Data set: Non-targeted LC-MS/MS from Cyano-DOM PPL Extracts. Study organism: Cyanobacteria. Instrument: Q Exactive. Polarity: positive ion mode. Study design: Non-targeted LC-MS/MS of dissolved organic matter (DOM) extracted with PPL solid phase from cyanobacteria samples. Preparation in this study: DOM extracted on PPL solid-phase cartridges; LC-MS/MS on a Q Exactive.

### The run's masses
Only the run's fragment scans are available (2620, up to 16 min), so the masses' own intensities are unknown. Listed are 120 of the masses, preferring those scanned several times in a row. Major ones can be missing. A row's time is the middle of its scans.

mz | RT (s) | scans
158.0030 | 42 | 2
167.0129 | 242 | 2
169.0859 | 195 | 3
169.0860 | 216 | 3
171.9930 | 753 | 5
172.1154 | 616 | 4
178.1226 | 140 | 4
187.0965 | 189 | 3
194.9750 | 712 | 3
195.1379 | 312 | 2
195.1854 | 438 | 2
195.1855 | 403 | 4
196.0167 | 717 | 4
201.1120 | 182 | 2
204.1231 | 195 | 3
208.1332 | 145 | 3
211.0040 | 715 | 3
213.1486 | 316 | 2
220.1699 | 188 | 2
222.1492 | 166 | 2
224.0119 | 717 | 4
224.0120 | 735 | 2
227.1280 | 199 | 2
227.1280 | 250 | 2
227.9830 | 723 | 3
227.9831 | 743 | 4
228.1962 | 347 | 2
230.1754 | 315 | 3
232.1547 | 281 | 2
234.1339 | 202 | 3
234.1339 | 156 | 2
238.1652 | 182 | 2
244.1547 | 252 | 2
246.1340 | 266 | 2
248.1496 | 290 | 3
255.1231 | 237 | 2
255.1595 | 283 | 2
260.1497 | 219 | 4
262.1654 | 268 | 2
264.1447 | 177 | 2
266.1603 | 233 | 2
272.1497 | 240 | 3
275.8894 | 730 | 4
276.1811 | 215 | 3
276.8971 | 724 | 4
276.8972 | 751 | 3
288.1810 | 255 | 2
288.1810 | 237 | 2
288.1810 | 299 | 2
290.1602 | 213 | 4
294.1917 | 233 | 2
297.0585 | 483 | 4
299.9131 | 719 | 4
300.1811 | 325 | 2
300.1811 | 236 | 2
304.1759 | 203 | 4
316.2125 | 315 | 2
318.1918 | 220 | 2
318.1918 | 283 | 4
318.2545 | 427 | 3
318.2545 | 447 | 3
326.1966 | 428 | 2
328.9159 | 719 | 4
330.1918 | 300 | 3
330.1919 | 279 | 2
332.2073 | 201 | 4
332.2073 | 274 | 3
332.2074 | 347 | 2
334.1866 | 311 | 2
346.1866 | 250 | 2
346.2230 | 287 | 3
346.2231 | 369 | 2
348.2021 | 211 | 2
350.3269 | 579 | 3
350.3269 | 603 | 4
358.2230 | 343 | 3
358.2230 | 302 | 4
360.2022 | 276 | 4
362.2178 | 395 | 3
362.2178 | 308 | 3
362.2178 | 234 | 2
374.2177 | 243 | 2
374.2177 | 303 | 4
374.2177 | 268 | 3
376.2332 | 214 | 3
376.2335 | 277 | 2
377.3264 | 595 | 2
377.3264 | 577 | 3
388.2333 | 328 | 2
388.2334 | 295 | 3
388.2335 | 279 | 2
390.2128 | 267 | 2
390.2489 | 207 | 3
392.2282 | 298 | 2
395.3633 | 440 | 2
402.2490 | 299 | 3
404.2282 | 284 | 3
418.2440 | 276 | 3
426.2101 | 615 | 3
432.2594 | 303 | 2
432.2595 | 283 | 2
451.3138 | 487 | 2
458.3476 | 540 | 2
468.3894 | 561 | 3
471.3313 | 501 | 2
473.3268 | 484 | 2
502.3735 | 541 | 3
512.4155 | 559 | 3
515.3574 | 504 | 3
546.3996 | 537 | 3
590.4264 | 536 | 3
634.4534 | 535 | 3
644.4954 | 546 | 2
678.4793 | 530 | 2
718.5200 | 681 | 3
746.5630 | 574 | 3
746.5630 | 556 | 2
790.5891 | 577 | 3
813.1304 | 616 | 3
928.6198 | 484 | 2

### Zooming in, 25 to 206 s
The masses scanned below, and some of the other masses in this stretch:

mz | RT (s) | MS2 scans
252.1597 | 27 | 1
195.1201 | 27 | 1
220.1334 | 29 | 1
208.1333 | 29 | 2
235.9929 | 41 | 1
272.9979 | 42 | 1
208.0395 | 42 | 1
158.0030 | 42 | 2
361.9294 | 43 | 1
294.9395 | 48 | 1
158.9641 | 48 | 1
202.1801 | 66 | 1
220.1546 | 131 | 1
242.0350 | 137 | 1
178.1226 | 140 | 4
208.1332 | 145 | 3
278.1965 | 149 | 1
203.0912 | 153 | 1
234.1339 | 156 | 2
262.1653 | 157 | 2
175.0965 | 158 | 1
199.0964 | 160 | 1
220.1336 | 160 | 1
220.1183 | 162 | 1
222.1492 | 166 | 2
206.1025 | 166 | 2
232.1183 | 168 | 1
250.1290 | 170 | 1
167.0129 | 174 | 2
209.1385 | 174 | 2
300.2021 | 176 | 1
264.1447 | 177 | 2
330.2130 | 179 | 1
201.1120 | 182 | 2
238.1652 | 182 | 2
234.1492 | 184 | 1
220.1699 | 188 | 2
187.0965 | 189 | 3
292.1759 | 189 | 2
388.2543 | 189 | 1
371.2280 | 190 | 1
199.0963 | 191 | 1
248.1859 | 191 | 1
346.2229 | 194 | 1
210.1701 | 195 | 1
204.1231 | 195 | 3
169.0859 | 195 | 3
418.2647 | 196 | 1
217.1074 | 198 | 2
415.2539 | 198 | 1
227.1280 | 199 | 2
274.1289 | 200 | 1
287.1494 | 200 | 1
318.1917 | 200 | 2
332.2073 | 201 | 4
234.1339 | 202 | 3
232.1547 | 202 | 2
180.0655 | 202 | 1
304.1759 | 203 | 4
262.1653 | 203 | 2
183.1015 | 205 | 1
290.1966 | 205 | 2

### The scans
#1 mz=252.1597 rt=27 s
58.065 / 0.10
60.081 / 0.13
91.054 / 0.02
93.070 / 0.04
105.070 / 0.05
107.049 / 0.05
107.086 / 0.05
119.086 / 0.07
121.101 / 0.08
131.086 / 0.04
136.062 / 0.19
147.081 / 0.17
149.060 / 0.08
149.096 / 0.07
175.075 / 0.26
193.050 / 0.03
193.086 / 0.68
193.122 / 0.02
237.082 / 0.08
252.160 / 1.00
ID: The ion is C14H22NO3+. Estimated probability 1.00.
Peaks:
252.160 C14H22NO3+ precursor
193.086 C11H13O3+
175.075 C11H11O2+
149.096 C10H13O+
149.060 C9H9O2+
147.081 C10H11O+
131.086 C10H11+
121.101 C9H13+
119.086 C9H11+
107.086 C8H11+
107.049 C7H7O+
105.070 C8H9+
93.070 C7H9+
60.081 C3H10N+
58.065 C3H8N+

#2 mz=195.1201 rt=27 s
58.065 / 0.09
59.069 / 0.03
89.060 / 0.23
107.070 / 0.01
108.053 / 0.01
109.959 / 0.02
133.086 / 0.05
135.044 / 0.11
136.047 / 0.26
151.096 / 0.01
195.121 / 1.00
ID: C11H16NO2+; most likely C11H16NO2 as [M]+. No structure assigned. What was isolated is the M+1 isotope of that ion. Estimated probability 0.78.

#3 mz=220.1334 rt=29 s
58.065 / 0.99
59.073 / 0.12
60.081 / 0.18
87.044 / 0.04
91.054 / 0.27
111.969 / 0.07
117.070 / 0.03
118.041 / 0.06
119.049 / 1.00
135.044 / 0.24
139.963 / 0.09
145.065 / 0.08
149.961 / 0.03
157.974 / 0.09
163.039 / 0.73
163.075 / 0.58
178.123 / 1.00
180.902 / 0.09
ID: The ion is C13H18NO2+. Estimated probability 0.94.
Peaks:
178.123 C11H16NO+
163.075 C10H11O2+
145.065 C10H9O+
135.044 C8H7O2+
119.049 C8H7O+
91.054 C7H7+
60.081 C3H10N+
58.065 C3H8N+

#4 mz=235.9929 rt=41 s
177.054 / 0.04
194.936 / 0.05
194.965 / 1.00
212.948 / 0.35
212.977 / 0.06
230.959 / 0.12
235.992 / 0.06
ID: Likely inorganic or metal-containing ion. Estimated probability 0.80.

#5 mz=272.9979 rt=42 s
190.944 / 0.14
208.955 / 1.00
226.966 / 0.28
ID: Likely inorganic or metal-containing ion. Estimated probability 0.80.

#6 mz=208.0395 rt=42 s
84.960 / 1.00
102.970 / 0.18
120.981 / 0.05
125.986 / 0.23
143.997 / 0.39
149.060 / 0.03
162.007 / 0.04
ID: Likely calcium adduct ion: CaC7H10N3O2+. Estimated probability 0.80.

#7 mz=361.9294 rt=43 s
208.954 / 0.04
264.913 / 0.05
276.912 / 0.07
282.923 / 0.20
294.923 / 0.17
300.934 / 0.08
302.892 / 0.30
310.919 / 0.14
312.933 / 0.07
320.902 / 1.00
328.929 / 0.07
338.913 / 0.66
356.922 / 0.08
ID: Likely inorganic or metal-containing ion. Estimated probability 0.80.

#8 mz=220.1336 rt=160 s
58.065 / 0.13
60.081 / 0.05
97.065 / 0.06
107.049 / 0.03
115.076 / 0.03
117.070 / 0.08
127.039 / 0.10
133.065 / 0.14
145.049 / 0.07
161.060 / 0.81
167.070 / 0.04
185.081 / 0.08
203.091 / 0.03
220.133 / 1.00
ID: The ion is C13H18NO2+. Estimated probability 1.00.
Peaks:
220.133 C13H18NO2+ precursor
161.060 C10H9O2+
133.065 C9H9O+
117.070 C9H9+
115.076 C6H11O2+
97.065 C6H9O+
60.081 C3H10N+
58.065 C3H8N+

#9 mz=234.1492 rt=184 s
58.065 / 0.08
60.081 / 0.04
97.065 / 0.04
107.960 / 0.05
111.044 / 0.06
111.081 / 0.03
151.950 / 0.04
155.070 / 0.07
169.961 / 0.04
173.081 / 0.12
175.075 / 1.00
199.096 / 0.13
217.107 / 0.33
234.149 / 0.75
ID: Best ion formula, uncertain: C14H20NO2+. Estimated probability 0.81.
Peaks:
234.149 C14H20NO2+ precursor
175.075 C11H11O2+
111.044 C6H7O2+
58.065 C3H8N+

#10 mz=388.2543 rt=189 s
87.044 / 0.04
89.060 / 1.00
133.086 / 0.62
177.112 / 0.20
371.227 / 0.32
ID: Octaethylene glycol, OCCOCCOCCOCCOCCOCCOCCOCCO; C16H34O9, [M+NH4]+. No standard was run. Estimated probability 0.92.
Candidates for C16H34O9 [M+NH4]+, with the chance of each:
Octaethylene glycol, OCCOCCOCCOCCOCCOCCOCCOCCO 92%
none of these 8%
Peaks:
371.227 C16H35O9+
177.112 C8H17O4+ (*CCOCCOCCOCCO)
89.060 C4H9O2+ (*CCOCCO)

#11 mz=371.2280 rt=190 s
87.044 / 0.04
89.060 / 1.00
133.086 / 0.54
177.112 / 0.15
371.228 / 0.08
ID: Elutes with scan 10, and together they fit one molecule, C16H34O9, as [M+NH4]+ there and [M+H]+ here. Octaethylene glycol, OCCOCCOCCOCCOCCOCCOCCOCCO; C16H34O9, [M+H]+. No standard was run. Estimated probability 0.92.
Candidates for C16H34O9 [M+H]+, with the chance of each:
Octaethylene glycol, OCCOCCOCCOCCOCCOCCOCCOCCO 92%
none of these 8%
Peaks:
371.228 C16H35O9+ precursor
177.112 C8H17O4+ (*CCOCCOCCOCCO)
89.060 C4H9O2+ (*CCOCCO)

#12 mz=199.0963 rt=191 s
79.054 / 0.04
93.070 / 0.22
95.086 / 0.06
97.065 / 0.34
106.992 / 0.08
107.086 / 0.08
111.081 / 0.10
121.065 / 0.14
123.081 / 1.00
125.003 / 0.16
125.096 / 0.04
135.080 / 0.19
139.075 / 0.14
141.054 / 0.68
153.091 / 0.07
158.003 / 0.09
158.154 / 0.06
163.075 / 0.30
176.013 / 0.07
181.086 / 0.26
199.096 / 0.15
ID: C10H15O4+; most likely C10H14O4 as [M+H]+. No structure assigned. Estimated probability 0.77.
Peaks:
199.096 C10H15O4+ precursor
181.086 C10H13O3+
163.075 C10H11O2+
153.091 C9H13O2+
141.054 C7H9O3+
139.075 C8H11O2+
135.080 C9H11O+
125.096 C8H13O+
123.081 C8H11O+
121.065 C8H9O+
111.081 C7H11O+
107.086 C8H11+
97.065 C6H9O+
95.086 C7H11+
93.070 C7H9+

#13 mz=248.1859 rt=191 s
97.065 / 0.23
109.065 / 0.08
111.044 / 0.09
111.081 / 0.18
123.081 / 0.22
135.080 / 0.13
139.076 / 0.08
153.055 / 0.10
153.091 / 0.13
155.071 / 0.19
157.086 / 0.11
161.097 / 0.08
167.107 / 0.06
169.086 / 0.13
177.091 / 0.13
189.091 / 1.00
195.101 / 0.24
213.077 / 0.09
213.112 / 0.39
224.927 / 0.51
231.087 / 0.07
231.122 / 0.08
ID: Best ion formula, uncertain: C12H26NO4+. The call may need more than this one scan. Much of the strong signal is not assigned to this ion.

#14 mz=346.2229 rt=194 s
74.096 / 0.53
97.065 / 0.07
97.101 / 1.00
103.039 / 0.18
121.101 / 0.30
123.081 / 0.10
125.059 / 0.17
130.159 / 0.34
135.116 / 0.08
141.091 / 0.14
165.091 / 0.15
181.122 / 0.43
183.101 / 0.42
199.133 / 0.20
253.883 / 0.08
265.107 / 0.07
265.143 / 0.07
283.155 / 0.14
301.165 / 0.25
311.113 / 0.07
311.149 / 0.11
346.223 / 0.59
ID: The ion is C17H32NO6+. Estimated probability 0.90.
Peaks:
346.223 C17H32NO6+ precursor
301.165 C15H25O6+
283.155 C15H23O5+
265.143 C15H21O4+
199.133 C11H19O3+
183.101 C10H15O3+
181.122 C11H17O2+
165.091 C10H13O2+
141.091 C8H13O2+
135.116 C10H15+
130.159 C8H20N+
125.059 C7H9O2+
123.081 C8H11O+
121.101 C9H13+
103.039 C4H7O3+
97.101 C7H13+
97.065 C6H9O+
74.096 C4H12N+

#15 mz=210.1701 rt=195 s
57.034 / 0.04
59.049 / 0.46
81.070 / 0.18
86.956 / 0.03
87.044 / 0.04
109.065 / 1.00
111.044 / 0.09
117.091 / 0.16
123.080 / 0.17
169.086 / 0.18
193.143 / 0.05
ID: C9H24NO4+; most likely C9H20O4 as [M+NH4]+. No structure assigned. Estimated probability 0.91. Likely class: Organooxygen compounds.
Peaks:
193.143 C9H21O4+
117.091 C6H13O2+
109.065 C7H9O+
87.044 C4H7O2+
81.070 C6H9+
59.049 C3H7O+

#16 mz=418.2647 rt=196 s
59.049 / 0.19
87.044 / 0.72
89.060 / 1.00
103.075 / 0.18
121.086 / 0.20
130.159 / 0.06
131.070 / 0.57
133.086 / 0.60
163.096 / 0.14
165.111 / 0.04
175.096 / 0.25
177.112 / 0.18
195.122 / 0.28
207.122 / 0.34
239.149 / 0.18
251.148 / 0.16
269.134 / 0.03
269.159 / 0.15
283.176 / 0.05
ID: C17H40NO10+; most likely C17H36O10 as [M+NH4]+. No structure assigned. Estimated probability 0.92.
Peaks:
283.176 C12H27O7+
269.159 C11H25O7+
239.149 C10H23O6+
207.122 C9H19O5+
195.122 C8H19O5+
177.112 C8H17O4+
175.096 C8H15O4+
165.111 C7H17O4+
163.096 C7H15O4+
131.070 C6H11O3+
121.086 C5H13O3+
103.075 C5H11O2+
89.060 C4H9O2+
87.044 C4H7O2+
59.049 C3H7O+

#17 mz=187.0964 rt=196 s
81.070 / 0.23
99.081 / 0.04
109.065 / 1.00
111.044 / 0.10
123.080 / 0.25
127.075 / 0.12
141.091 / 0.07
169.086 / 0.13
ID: The ion is C9H15O4+. Estimated probability 1.00.
Peaks:
169.086 C9H13O3+
141.091 C8H13O2+
127.075 C7H11O2+
123.080 C8H11O+
111.044 C6H7O2+
109.065 C7H9O+
99.081 C6H11O+
81.070 C6H9+

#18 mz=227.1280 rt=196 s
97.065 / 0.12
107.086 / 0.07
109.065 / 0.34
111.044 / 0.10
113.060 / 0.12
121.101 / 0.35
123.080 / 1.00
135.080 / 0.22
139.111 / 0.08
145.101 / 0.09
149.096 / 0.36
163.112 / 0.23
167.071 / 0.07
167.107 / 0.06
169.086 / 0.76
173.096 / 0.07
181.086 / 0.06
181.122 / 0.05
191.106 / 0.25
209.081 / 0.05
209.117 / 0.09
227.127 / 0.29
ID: The ion is C12H19O4+. Estimated probability 1.00.
Peaks:
227.127 C12H19O4+ precursor
209.117 C12H17O3+
191.106 C12H15O2+
181.122 C11H17O2+
181.086 C10H13O3+
173.096 C12H13O+
169.086 C9H13O3+
167.107 C10H15O2+
167.071 C9H11O3+
163.112 C11H15O+
149.096 C10H13O+
145.101 C11H13+
139.111 C9H15O+
135.080 C9H11O+
123.080 C8H11O+
121.101 C9H13+
113.060 C6H9O2+
111.044 C6H7O2+
109.065 C7H9O+
107.086 C8H11+
97.065 C6H9O+

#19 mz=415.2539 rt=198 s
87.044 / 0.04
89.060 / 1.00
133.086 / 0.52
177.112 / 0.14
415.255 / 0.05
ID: Nonaethylene glycol, OCCOCCOCCOCCOCCOCCOCCOCCOCCO; C18H38O10, [M+H]+. No standard was run. Estimated probability 0.92.
Candidates for C18H38O10 [M+H]+, with the chance of each:
Nonaethylene glycol, OCCOCCOCCOCCOCCOCCOCCOCCOCCO 92%
none of these 8%
Peaks:
415.255 C18H39O10+ precursor
177.112 C8H17O4+ (*CCOCCOCCOCCO)
89.060 C4H9O2+ (*CCOCCO)
87.044 C4H7O2+

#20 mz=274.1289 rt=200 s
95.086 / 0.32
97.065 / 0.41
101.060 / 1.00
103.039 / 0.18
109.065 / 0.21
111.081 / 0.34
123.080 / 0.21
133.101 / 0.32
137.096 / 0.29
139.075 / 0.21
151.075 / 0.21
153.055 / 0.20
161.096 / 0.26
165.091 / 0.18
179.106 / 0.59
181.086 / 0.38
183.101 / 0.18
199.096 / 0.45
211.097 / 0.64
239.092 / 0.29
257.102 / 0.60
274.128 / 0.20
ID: C12H20NO6+; most likely C12H16O6 as [M+NH4]+. No structure assigned. Estimated probability 0.96.
Peaks:
274.128 C12H20NO6+ precursor
257.102 C12H17O6+
239.092 C12H15O5+
211.097 C11H15O4+
199.096 C10H15O4+
183.101 C10H15O3+
181.086 C10H13O3+
179.106 C11H15O2+
165.091 C10H13O2+
161.096 C11H13O+
153.055 C8H9O3+
151.075 C9H11O2+
139.075 C8H11O2+
137.096 C9H13O+
123.080 C8H11O+
111.081 C7H11O+
109.065 C7H9O+
103.039 C4H7O3+
101.060 C5H9O2+
97.065 C6H9O+
95.086 C7H11+

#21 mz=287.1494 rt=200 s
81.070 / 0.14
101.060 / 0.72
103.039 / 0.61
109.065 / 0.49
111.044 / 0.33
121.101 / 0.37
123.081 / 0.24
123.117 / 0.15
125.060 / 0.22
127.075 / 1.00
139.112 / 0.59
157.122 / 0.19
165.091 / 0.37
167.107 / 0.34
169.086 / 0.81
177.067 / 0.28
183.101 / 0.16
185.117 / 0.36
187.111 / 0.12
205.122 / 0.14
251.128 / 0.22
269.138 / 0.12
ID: The ion is C14H23O6+. Estimated probability 0.93.
Peaks:
269.138 C14H21O5+
251.128 C14H19O4+
205.122 C13H17O2+
187.111 C13H15O+
185.117 C10H17O3+
183.101 C10H15O3+
169.086 C9H13O3+
167.107 C10H15O2+
165.091 C10H13O2+
157.122 C9H17O2+
139.112 C9H15O+
127.075 C7H11O2+
125.060 C7H9O2+
123.117 C9H15+
123.081 C8H11O+
121.101 C9H13+
111.044 C6H7O2+
109.065 C7H9O+
103.039 C4H7O3+
101.060 C5H9O2+
81.070 C6H9+

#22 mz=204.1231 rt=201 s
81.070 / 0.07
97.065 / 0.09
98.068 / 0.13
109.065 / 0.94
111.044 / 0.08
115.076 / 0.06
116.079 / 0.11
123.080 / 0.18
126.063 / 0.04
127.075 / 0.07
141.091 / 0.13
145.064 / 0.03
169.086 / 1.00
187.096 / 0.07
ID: C9H18NO4+; most likely C9H14O4 as [M+NH4]+. No structure assigned. Estimated probability 0.96.
Candidates for C9H14O4 [M+NH4]+, with the chance of each:
3-(2,2-dimethyl-5-oxooxolan-3-yl)propanoic acid, CC1(C)OC(=O)CC1CCC(=O)O 6%
3-hydroxy-5,5-dimethyl-3-(2-oxopropyl)oxolan-2-one, CC(=O)CC1(O)CC(C)(C)OC1=O 4%
none of these 90%
Peaks:
187.096 C9H15O4+
169.086 C9H13O3+
141.091 C8H13O2+
127.075 C7H11O2+
123.080 C8H11O+
115.076 C6H11O2+
111.044 C6H7O2+
109.065 C7H9O+
97.065 C6H9O+
81.070 C6H9+

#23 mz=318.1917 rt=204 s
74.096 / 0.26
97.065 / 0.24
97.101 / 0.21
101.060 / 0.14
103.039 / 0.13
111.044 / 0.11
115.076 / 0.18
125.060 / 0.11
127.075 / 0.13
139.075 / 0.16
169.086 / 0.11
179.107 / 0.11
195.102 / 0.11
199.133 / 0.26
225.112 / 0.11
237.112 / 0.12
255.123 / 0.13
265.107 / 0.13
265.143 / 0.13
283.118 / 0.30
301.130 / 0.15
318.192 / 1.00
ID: The ion is C15H28NO6+. A better scan would help confirm this. Estimated probability 0.94.
Peaks:
318.192 C15H28NO6+ precursor
265.143 C15H21O4+
255.123 C13H19O5+
237.112 C13H17O4+
225.112 C12H17O4+
199.133 C11H19O3+
169.086 C9H13O3+
139.075 C8H11O2+
127.075 C7H11O2+
125.060 C7H9O2+
115.076 C6H11O2+
111.044 C6H7O2+
103.039 C4H7O3+
101.060 C5H9O2+
97.101 C7H13+
97.065 C6H9O+

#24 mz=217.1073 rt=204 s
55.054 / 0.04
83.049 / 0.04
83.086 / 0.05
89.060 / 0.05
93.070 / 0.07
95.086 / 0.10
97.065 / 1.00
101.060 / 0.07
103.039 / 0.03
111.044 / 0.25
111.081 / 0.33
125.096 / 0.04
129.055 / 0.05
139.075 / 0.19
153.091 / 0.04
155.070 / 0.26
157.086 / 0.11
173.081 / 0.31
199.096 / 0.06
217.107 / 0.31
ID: The ion is C10H17O5+. Estimated probability 1.00.
Peaks:
217.107 C10H17O5+ precursor
199.096 C10H15O4+
173.081 C8H13O4+
157.086 C8H13O3+
155.070 C8H11O3+
139.075 C8H11O2+
129.055 C6H9O3+
125.096 C8H13O+
111.081 C7H11O+
111.044 C6H7O2+
101.060 C5H9O2+
97.065 C6H9O+
95.086 C7H11+
93.070 C7H9+
89.060 C4H9O2+
83.086 C6H11+
55.054 C4H7+

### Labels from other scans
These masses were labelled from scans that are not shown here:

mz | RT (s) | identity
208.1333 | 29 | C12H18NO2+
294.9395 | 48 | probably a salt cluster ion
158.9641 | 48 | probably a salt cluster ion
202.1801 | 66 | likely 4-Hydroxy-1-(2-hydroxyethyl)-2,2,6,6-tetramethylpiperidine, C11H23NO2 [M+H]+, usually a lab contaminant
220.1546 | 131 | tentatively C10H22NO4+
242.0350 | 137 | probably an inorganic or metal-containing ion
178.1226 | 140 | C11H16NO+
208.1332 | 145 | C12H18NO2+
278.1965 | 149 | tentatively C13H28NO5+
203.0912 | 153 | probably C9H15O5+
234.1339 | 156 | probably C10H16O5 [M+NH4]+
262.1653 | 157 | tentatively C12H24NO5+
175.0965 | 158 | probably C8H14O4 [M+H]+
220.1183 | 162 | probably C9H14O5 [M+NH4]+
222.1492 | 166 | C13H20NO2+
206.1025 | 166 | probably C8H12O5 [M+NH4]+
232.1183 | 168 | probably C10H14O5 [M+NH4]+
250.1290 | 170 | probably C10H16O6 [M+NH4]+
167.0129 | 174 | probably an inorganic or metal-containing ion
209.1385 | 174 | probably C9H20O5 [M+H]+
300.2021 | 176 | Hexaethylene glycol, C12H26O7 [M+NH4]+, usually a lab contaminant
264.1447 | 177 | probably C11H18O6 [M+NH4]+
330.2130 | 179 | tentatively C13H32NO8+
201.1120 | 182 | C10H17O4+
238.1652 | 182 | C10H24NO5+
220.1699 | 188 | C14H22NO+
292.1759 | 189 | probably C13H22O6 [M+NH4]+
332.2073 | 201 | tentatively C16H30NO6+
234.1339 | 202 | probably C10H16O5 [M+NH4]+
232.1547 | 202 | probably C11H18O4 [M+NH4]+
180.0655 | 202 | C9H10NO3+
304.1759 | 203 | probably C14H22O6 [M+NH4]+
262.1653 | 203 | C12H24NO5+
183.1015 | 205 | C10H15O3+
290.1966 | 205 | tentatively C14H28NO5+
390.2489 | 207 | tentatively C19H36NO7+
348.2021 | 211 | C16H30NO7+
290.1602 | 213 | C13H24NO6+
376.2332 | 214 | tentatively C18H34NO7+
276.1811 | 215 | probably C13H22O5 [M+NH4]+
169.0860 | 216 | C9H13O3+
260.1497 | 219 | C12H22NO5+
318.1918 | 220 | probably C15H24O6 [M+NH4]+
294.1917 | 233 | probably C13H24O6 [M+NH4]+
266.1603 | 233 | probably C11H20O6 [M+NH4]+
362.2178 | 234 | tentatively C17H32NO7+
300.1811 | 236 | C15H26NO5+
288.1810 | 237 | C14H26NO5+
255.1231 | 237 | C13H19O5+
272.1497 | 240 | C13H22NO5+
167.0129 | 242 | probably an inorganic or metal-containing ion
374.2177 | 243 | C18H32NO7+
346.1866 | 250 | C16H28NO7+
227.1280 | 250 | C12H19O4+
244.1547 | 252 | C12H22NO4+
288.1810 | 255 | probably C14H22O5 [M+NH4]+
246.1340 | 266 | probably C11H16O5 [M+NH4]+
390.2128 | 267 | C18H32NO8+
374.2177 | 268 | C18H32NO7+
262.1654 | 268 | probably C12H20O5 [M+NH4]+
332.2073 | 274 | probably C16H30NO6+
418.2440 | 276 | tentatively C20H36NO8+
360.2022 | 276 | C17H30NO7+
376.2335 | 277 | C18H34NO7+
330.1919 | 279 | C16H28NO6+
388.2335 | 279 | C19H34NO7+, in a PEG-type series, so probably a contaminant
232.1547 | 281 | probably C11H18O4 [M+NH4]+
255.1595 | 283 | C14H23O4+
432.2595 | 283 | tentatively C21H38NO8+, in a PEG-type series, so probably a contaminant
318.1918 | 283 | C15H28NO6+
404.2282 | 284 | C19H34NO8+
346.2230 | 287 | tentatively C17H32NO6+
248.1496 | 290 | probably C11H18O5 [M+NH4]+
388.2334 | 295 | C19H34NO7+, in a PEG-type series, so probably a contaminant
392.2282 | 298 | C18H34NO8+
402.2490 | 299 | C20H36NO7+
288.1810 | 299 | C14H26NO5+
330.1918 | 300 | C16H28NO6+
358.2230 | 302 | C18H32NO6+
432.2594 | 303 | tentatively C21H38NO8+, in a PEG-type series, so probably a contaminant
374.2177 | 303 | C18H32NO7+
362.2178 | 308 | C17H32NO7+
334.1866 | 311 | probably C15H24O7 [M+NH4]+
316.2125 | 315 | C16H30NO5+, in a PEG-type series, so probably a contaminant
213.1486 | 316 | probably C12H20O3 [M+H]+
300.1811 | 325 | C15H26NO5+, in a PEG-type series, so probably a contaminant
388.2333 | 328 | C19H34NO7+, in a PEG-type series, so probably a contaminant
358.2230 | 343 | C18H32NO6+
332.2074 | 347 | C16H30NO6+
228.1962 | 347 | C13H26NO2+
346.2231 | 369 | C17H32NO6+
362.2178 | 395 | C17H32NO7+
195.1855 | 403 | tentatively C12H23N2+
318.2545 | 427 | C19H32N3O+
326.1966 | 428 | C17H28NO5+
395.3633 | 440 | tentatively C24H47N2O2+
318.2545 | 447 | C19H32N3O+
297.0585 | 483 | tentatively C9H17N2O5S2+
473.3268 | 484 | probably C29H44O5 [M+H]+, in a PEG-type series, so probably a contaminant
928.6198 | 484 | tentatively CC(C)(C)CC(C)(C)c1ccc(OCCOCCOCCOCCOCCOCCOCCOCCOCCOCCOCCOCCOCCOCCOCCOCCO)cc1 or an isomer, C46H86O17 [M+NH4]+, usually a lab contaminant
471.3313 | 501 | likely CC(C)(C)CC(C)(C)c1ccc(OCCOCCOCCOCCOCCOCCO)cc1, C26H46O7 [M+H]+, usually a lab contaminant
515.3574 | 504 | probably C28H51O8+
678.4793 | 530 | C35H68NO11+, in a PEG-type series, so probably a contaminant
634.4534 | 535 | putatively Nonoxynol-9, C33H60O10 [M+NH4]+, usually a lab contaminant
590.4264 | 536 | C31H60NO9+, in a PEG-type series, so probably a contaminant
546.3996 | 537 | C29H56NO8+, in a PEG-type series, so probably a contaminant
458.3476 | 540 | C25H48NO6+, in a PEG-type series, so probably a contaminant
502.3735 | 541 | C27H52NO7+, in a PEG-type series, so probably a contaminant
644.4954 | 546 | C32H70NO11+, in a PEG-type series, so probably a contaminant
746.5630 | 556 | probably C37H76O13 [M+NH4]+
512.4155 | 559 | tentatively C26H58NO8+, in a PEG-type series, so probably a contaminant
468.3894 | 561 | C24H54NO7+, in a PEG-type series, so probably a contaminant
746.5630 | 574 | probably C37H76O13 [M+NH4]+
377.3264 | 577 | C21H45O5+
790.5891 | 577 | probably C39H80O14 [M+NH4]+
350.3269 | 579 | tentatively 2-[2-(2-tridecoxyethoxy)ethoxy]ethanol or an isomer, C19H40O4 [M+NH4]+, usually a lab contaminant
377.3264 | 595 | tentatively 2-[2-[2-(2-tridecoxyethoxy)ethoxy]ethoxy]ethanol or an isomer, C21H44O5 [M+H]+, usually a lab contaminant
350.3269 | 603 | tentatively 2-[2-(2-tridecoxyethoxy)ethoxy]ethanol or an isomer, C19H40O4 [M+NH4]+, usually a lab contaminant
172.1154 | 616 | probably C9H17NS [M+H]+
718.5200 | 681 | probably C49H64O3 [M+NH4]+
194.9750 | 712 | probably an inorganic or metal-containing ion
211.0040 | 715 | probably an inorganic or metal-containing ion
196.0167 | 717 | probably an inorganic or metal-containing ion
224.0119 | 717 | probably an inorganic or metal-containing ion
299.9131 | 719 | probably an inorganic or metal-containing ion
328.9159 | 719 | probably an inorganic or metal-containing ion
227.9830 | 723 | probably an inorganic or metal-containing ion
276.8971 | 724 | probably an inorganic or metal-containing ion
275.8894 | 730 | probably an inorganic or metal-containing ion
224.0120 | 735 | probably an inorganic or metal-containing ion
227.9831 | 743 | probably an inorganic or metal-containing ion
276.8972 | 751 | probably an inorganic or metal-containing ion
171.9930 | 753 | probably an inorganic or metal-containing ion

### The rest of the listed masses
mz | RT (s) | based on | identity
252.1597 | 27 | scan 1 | C14H22NO3+
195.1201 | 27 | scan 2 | perhaps an isotope peak of C11H16NO2+
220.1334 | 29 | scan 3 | C13H18NO2+
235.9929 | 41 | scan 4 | probably an inorganic or metal-containing ion
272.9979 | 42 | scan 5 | probably an inorganic or metal-containing ion
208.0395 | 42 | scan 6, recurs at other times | probably a calcium adduct ion (perhaps background, or a peak's tail)
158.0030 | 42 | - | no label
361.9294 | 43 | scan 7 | probably an inorganic or metal-containing ion
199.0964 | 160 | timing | probably [M+H-H2O]+ of the molecule that gives 234.1339 (C10H16O5)
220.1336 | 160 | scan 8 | C13H18NO2+
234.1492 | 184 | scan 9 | tentatively C14H20NO2+
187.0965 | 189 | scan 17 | C9H15O4+
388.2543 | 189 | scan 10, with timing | probably [M+NH4]+ of the molecule that gives 371.2280 (Octaethylene glycol), usually a lab contaminant
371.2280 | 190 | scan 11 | Octaethylene glycol, C16H34O9 [M+H]+, usually a lab contaminant
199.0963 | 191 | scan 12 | probably C10H14O4 [M+H]+
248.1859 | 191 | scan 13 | tentatively C12H26NO4+ (the spectrum may be mixed)
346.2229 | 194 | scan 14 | C17H32NO6+
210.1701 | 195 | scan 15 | probably C9H20O4 [M+NH4]+
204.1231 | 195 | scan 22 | probably C9H14O4 [M+NH4]+
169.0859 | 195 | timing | probably [M+H-H2O]+ of the molecule that gives 204.1231 (C9H14O4)
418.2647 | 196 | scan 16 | probably C17H36O10 [M+NH4]+
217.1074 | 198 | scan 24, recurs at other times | C10H17O5+ (perhaps background, or a peak's tail)
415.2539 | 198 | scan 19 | Nonaethylene glycol, C18H38O10 [M+H]+, usually a lab contaminant
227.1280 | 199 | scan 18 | C12H19O4+
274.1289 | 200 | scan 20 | probably C12H16O6 [M+NH4]+
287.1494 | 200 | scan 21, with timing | probably [M+H]+ of the molecule that gives 304.1759 (C14H22O6)
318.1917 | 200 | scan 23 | probably C15H28NO6+
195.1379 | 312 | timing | probably [M+H-H2O]+ of the molecule that gives 213.1486 (C12H20O3)
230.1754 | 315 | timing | probably [M+NH4]+ of the molecule that gives 213.1486 (C12H20O3)
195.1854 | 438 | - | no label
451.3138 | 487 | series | probably an ethoxylated polymer, in a series 44.026 Da apart in neutral mass
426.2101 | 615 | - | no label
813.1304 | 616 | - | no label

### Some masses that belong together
- At 156 s, 2 masses probably come from one molecule, C10H16O5: 234.1339 [M+NH4]+ and 199.0964 [M+H-H2O]+.
- At 190 s, 2 masses probably come from one molecule, Octaethylene glycol (C16H34O9), usually a lab contaminant: 371.2280 [M+H]+ and 388.2543 [M+NH4]+.
- At 195 s, 2 masses probably come from one molecule, C9H14O4: 204.1231 [M+NH4]+ and 169.0859 [M+H-H2O]+.
- At 203 s, 2 masses probably come from one molecule, C14H22O6: 304.1759 [M+NH4]+ and 287.1494 [M+H]+.
- At 316 s, 3 masses probably come from one molecule, C12H20O3: 213.1486 [M+H]+, 230.1754 [M+NH4]+ and 195.1379 [M+H-H2O]+.